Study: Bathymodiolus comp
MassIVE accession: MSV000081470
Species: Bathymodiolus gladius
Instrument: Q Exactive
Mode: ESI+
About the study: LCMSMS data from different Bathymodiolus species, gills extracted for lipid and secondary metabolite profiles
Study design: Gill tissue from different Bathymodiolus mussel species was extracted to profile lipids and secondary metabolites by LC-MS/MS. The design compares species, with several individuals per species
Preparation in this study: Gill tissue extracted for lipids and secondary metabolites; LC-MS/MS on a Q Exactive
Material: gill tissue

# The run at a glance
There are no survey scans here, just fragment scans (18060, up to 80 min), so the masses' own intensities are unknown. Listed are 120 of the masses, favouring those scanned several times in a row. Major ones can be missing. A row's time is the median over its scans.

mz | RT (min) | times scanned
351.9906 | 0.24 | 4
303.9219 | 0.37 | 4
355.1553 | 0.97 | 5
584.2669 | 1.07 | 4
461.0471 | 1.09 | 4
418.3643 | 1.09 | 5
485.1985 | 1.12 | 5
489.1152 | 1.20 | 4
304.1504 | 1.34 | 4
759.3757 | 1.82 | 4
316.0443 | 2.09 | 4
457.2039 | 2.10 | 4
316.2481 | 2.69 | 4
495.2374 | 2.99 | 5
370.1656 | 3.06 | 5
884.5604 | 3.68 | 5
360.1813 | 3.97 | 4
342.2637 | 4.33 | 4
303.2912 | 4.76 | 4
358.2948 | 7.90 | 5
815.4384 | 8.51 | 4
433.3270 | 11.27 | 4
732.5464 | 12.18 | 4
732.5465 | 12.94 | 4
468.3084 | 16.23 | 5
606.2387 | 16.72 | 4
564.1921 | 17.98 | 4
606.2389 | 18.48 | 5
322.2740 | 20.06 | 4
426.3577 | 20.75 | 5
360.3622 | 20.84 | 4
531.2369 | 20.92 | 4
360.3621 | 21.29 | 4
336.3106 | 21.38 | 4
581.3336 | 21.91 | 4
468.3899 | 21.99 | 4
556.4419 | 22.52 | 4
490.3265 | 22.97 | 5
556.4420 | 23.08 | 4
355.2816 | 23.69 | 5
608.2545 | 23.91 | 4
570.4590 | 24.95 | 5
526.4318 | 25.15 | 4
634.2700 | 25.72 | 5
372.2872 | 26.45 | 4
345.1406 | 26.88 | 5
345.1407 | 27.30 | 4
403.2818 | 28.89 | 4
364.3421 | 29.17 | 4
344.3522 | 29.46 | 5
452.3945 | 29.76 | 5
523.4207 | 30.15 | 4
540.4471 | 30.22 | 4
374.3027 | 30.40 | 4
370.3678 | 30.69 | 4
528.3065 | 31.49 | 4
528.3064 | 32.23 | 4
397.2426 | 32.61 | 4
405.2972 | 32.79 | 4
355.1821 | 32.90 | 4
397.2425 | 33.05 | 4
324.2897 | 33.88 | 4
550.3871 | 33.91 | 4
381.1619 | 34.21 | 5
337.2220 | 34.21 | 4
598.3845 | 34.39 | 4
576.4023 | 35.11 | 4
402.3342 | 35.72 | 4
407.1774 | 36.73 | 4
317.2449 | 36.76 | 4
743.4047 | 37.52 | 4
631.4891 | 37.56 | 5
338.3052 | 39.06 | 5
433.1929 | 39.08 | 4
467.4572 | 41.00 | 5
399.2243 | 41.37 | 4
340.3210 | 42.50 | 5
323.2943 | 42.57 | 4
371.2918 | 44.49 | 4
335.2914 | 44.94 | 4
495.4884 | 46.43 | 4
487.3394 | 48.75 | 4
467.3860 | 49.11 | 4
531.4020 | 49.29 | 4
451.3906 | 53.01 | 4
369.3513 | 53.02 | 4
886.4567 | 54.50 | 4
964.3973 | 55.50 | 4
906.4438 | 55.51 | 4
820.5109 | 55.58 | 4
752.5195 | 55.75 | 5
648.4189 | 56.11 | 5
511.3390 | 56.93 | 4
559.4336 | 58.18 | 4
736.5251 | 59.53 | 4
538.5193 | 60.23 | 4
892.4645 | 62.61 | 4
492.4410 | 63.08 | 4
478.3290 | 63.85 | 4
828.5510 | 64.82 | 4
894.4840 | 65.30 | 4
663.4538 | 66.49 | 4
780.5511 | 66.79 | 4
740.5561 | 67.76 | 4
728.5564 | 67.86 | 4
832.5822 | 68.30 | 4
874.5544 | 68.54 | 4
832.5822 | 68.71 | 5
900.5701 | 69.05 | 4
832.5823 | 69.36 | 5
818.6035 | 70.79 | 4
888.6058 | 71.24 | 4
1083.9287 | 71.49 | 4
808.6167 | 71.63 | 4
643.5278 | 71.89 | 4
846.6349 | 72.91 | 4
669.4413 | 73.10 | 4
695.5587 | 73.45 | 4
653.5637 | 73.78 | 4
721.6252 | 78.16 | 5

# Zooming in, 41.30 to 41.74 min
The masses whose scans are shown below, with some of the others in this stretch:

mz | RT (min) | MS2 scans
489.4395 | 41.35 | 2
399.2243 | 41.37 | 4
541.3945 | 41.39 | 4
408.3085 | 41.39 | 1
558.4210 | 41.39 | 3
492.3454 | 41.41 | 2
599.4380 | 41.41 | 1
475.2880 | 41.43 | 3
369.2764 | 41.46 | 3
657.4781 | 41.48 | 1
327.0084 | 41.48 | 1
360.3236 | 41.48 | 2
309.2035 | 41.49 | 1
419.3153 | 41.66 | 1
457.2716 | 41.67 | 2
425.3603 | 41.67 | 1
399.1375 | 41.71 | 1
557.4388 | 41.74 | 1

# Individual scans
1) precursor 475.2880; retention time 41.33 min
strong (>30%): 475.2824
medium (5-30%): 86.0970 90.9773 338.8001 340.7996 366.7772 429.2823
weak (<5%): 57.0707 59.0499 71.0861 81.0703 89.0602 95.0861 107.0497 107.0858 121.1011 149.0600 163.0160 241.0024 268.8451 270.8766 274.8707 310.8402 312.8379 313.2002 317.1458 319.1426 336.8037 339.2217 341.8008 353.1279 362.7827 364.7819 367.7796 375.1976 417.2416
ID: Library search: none. Formula: undetermined. By mass alone: 121.1011 C9H13+, 107.0858 C8H11+, 107.0497 C7H7O+, 95.0861 C7H11+, 89.0602 C4H9O2+, 86.0970 C5H12N+, 81.0703 C6H9+, 71.0861 C5H11+.

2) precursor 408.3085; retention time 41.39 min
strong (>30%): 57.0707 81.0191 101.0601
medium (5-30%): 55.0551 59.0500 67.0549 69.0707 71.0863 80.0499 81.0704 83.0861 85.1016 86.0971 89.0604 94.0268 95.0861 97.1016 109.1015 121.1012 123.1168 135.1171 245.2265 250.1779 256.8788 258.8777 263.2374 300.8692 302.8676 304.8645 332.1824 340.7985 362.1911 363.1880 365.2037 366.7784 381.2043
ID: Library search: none. Formula: undetermined. By mass alone: 135.1171 C10H15+, 123.1168 C9H15+, 121.1012 C9H13+, 109.1015 C8H13+, 101.0601 C5H9O2+, 97.1016 C7H13+, 95.0861 C7H11+, 89.0604 C4H9O2+, 86.0971 C5H12N+, 85.1016 C6H13+, 83.0861 C6H11+, 81.0704 C6H9+, 80.0499 C5H6N+, 67.0549 C5H7+.

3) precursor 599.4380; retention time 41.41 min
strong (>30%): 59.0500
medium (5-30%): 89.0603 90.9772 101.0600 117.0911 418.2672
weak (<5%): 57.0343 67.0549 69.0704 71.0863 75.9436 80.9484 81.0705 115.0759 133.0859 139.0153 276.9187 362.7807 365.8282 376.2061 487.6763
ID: [M+H]+ of C30H62O11; a weak lead is CC(O)COC(C)COC(C)COC(C)COC(C)COCC(C)OCC(C)OCC(C)OCC(C)OCC(C)O or something close to it. Class: Organooxygen compounds.
Peaks:
57.0343 = C3H5O+
59.0500 = C3H7O+
71.0863 = C5H11+
89.0603 = C4H9O2+
101.0600 = C5H9O2+
117.0911 = C6H13O2+

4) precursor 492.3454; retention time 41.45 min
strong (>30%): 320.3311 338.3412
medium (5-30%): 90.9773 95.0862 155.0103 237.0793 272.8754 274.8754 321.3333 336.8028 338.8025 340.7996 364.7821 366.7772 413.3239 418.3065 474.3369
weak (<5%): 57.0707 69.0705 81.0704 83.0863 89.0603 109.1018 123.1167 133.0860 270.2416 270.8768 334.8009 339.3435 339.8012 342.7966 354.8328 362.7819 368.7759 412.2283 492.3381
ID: Ion formula C25H51NO6P+; adduct and structure open.

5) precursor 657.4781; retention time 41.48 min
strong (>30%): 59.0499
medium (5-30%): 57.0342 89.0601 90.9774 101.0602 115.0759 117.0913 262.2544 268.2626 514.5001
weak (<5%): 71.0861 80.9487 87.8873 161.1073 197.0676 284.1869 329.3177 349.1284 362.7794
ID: [M+H]+ of C33H68O12, probably PPG (11), CC(O)COC(C)COC(C)COC(C)COC(C)COC(C)COC(C)COC(C)COC(C)COC(C)COC(C)CO.
Ranked candidates for C33H68O12 [M+H]+:
PPG (11), CC(O)COC(C)COC(C)COC(C)COC(C)COC(C)COC(C)COC(C)COC(C)COC(C)COC(C)CO: 0.85
not listed: 0.15
Peaks:
57.0342 = C3H5O+
59.0499 = C3H7O+
71.0861 = C5H11+
89.0601 = C4H9O2+ (*COC(C)CO)
101.0602 = C5H9O2+
115.0759 = C6H11O2+
117.0913 = C6H13O2+

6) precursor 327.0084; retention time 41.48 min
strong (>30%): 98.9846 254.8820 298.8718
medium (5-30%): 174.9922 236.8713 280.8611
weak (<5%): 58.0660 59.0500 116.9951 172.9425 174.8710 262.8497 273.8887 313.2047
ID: Best ion formula, uncertain: C9H19Cl3O4P+.

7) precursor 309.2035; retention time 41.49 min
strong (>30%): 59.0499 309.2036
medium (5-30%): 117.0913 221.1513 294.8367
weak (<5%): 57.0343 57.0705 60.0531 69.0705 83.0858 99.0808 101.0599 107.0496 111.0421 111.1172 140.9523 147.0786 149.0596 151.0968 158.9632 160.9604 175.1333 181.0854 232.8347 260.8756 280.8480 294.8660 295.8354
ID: [M+Na]+ of C16H30O4; a weak lead is 2,2,4-Trimethyl-1,3-pentadienol diisobutyrate, CC(C)C(=O)OCC(C)(C)C(OC(=O)C(C)C)C(C)C or something close to it.
Ranked candidates for C16H30O4 [M+Na]+:
2,2,4-Trimethyl-1,3-pentadienol diisobutyrate, CC(C)C(=O)OCC(C)(C)C(OC(=O)C(C)C)C(C)C: 0.30
not listed: 0.70
Peaks:
57.0343 = C3H5O+
59.0499 = C3H7O+
107.0496 = C7H7O+
111.0421 = C4H8NaO2+
111.1172 = C8H15+
117.0913 = C6H13O2+
221.1513 = C12H22NaO2+
309.2036 = precursor

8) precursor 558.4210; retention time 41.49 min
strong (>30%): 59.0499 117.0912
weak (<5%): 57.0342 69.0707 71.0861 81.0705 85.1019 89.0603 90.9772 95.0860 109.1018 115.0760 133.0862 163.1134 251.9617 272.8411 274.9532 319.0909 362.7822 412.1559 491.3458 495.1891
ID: [M+NH4]+ of C27H56O10; best candidate, uncertain: PPG (9), CC(O)COC(C)COC(C)COC(C)COC(C)COC(C)COC(C)COC(C)COC(C)CO. Class: Organooxygen compounds.
Ranked candidates for C27H56O10 [M+NH4]+:
PPG (9), CC(O)COC(C)COC(C)COC(C)COC(C)COC(C)COC(C)COC(C)COC(C)CO: 0.57
not listed: 0.43
Peaks:
57.0342 = C3H5O+
59.0499 = C3H7O+
117.0912 = C6H13O2+

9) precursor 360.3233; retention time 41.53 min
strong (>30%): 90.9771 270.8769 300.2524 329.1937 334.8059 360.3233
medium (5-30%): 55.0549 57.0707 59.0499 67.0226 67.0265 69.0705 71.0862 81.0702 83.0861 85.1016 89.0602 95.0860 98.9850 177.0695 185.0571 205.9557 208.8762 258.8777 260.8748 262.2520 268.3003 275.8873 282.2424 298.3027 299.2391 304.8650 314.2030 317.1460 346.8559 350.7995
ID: Best ion formula, uncertain: C22H43NNaO+. This ion alone may not settle the call.

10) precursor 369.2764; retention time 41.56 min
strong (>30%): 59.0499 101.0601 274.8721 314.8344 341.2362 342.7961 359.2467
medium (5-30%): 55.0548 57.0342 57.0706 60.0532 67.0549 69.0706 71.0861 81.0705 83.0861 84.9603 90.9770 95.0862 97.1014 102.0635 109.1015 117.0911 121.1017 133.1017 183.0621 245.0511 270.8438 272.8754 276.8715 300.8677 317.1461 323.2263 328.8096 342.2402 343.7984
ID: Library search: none. Formula: undetermined. By mass alone: 133.1017 C10H13+, 121.1017 C9H13+, 117.0911 C6H13O2+, 109.1015 C8H13+, 101.0601 C5H9O2+, 97.1014 C7H13+, 95.0862 C7H11+, 83.0861 C6H11+, 81.0705 C6H9+, 71.0861 C5H11+, 69.0706 C5H9+, 67.0549 C5H7+, 55.0548 C4H7+.

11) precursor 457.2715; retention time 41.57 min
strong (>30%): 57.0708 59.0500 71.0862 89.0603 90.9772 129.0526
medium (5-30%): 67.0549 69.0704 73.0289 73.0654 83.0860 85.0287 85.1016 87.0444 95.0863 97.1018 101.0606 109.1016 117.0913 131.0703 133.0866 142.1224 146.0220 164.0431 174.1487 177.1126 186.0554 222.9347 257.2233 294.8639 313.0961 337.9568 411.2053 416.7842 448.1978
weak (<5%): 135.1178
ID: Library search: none. Formula: undetermined. By mass alone: 133.0866 C6H13O3+, 131.0703 C6H11O3+, 117.0913 C6H13O2+, 109.1016 C8H13+, 97.1018 C7H13+, 95.0863 C7H11+, 89.0603 C4H9O2+, 87.0444 C4H7O2+, 85.1016 C6H13+, 85.0287 C4H5O2+, 83.0860 C6H11+, 73.0654 C4H9O+, 73.0289 C3H5O2+, 71.0862 C5H11+, 69.0704 C5H9+, 67.0549 C5H7+.

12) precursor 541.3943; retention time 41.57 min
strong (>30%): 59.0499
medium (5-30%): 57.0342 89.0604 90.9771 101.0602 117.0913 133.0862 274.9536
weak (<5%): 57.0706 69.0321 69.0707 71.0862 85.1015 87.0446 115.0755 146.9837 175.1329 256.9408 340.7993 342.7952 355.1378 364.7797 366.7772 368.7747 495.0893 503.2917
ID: [M+H]+ of C27H56O10; best candidate, uncertain: PPG (9), CC(O)COC(C)COC(C)COC(C)COC(C)COC(C)COC(C)COC(C)COC(C)CO. Class: Organooxygen compounds.
Ranked candidates for C27H56O10 [M+H]+:
PPG (9), CC(O)COC(C)COC(C)COC(C)COC(C)COC(C)COC(C)COC(C)COC(C)CO: 0.63
not listed: 0.37
Peaks:
57.0342 = C3H5O+
59.0499 = C3H7O+
89.0604 = C4H9O2+
101.0602 = C5H9O2+
117.0913 = C6H13O2+
133.0862 = C6H13O3+

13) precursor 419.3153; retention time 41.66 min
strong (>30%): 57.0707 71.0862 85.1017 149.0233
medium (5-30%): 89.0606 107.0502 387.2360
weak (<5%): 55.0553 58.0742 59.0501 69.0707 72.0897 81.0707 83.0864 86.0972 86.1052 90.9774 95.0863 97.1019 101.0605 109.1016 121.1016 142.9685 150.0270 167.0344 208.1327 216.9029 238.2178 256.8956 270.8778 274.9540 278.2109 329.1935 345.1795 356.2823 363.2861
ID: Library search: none. Formula: undetermined. By mass alone: 149.0233 C8H5O3+, 85.1017 C6H13+, 71.0862 C5H11+.

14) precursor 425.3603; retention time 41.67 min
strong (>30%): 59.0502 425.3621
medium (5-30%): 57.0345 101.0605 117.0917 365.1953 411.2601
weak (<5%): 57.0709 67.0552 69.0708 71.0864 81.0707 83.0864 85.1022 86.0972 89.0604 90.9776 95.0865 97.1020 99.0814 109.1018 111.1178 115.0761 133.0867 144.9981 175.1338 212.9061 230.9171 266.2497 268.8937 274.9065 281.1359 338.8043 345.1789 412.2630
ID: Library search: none. Formula: undetermined. By mass alone: 117.0917 C6H13O2+, 86.0972 C5H12N+.

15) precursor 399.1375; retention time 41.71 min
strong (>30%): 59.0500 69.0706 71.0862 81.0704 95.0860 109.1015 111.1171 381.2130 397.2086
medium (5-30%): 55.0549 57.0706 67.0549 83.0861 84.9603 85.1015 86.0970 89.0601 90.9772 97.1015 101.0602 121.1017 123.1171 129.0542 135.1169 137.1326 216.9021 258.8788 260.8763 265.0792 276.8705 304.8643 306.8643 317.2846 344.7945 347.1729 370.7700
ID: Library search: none. Formula: undetermined. By mass alone: 137.1326 C10H17+, 135.1169 C10H15+, 123.1171 C9H15+, 121.1017 C9H13+, 111.1171 C8H15+, 109.1015 C8H13+, 101.0602 C5H9O2+, 97.1015 C7H13+, 95.0860 C7H11+, 89.0601 C4H9O2+, 86.0970 C5H12N+, 85.1015 C6H13+, 83.0861 C6H11+, 81.0704 C6H9+, 71.0862 C5H11+, 69.0706 C5H9+, 67.0549 C5H7+.

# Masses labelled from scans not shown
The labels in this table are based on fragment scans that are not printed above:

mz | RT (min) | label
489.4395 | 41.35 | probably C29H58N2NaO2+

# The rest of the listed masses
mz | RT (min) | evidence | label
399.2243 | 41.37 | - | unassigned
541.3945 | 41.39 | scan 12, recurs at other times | tentatively PPG (9), C27H56O10 [M+H]+, usually a lab contaminant (perhaps background, or a peak's tail)
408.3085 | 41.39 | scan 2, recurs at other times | unassigned (perhaps background, or a peak's tail)
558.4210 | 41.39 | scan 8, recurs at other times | tentatively PPG (9), C27H56O10 [M+NH4]+, usually a lab contaminant (perhaps background, or a peak's tail)
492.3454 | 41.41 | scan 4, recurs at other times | probably C25H51NO6P+ (perhaps background, or a peak's tail)
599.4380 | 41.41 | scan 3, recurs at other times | tentatively CC(O)COC(C)COC(C)COC(C)COC(C)COCC(C)OCC(C)OCC(C)OCC(C)OCC(C)O or an isomer, C30H62O11 [M+H]+, usually a lab contaminant (perhaps background, or a peak's tail)
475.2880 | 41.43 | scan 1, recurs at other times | unassigned (perhaps background, or a peak's tail)
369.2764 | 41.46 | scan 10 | unassigned
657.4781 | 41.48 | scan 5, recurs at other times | likely PPG (11), C33H68O12 [M+H]+, usually a lab contaminant (perhaps background, or a peak's tail)
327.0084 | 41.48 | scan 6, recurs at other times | tentatively C9H19Cl3O4P+ (perhaps background, or a peak's tail)
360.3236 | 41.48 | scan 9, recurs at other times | tentatively C22H43NNaO+ (perhaps background, or a peak's tail)
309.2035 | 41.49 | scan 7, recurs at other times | tentatively 2,2,4-Trimethyl-1,3-pentadienol diisobutyrate or an isomer, C16H30O4 [M+Na]+, usually a lab contaminant (perhaps background, or a peak's tail)
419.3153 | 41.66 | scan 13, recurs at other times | unassigned (perhaps background, or a peak's tail)
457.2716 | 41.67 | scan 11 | unassigned
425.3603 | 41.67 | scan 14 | unassigned
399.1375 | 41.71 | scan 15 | unassigned
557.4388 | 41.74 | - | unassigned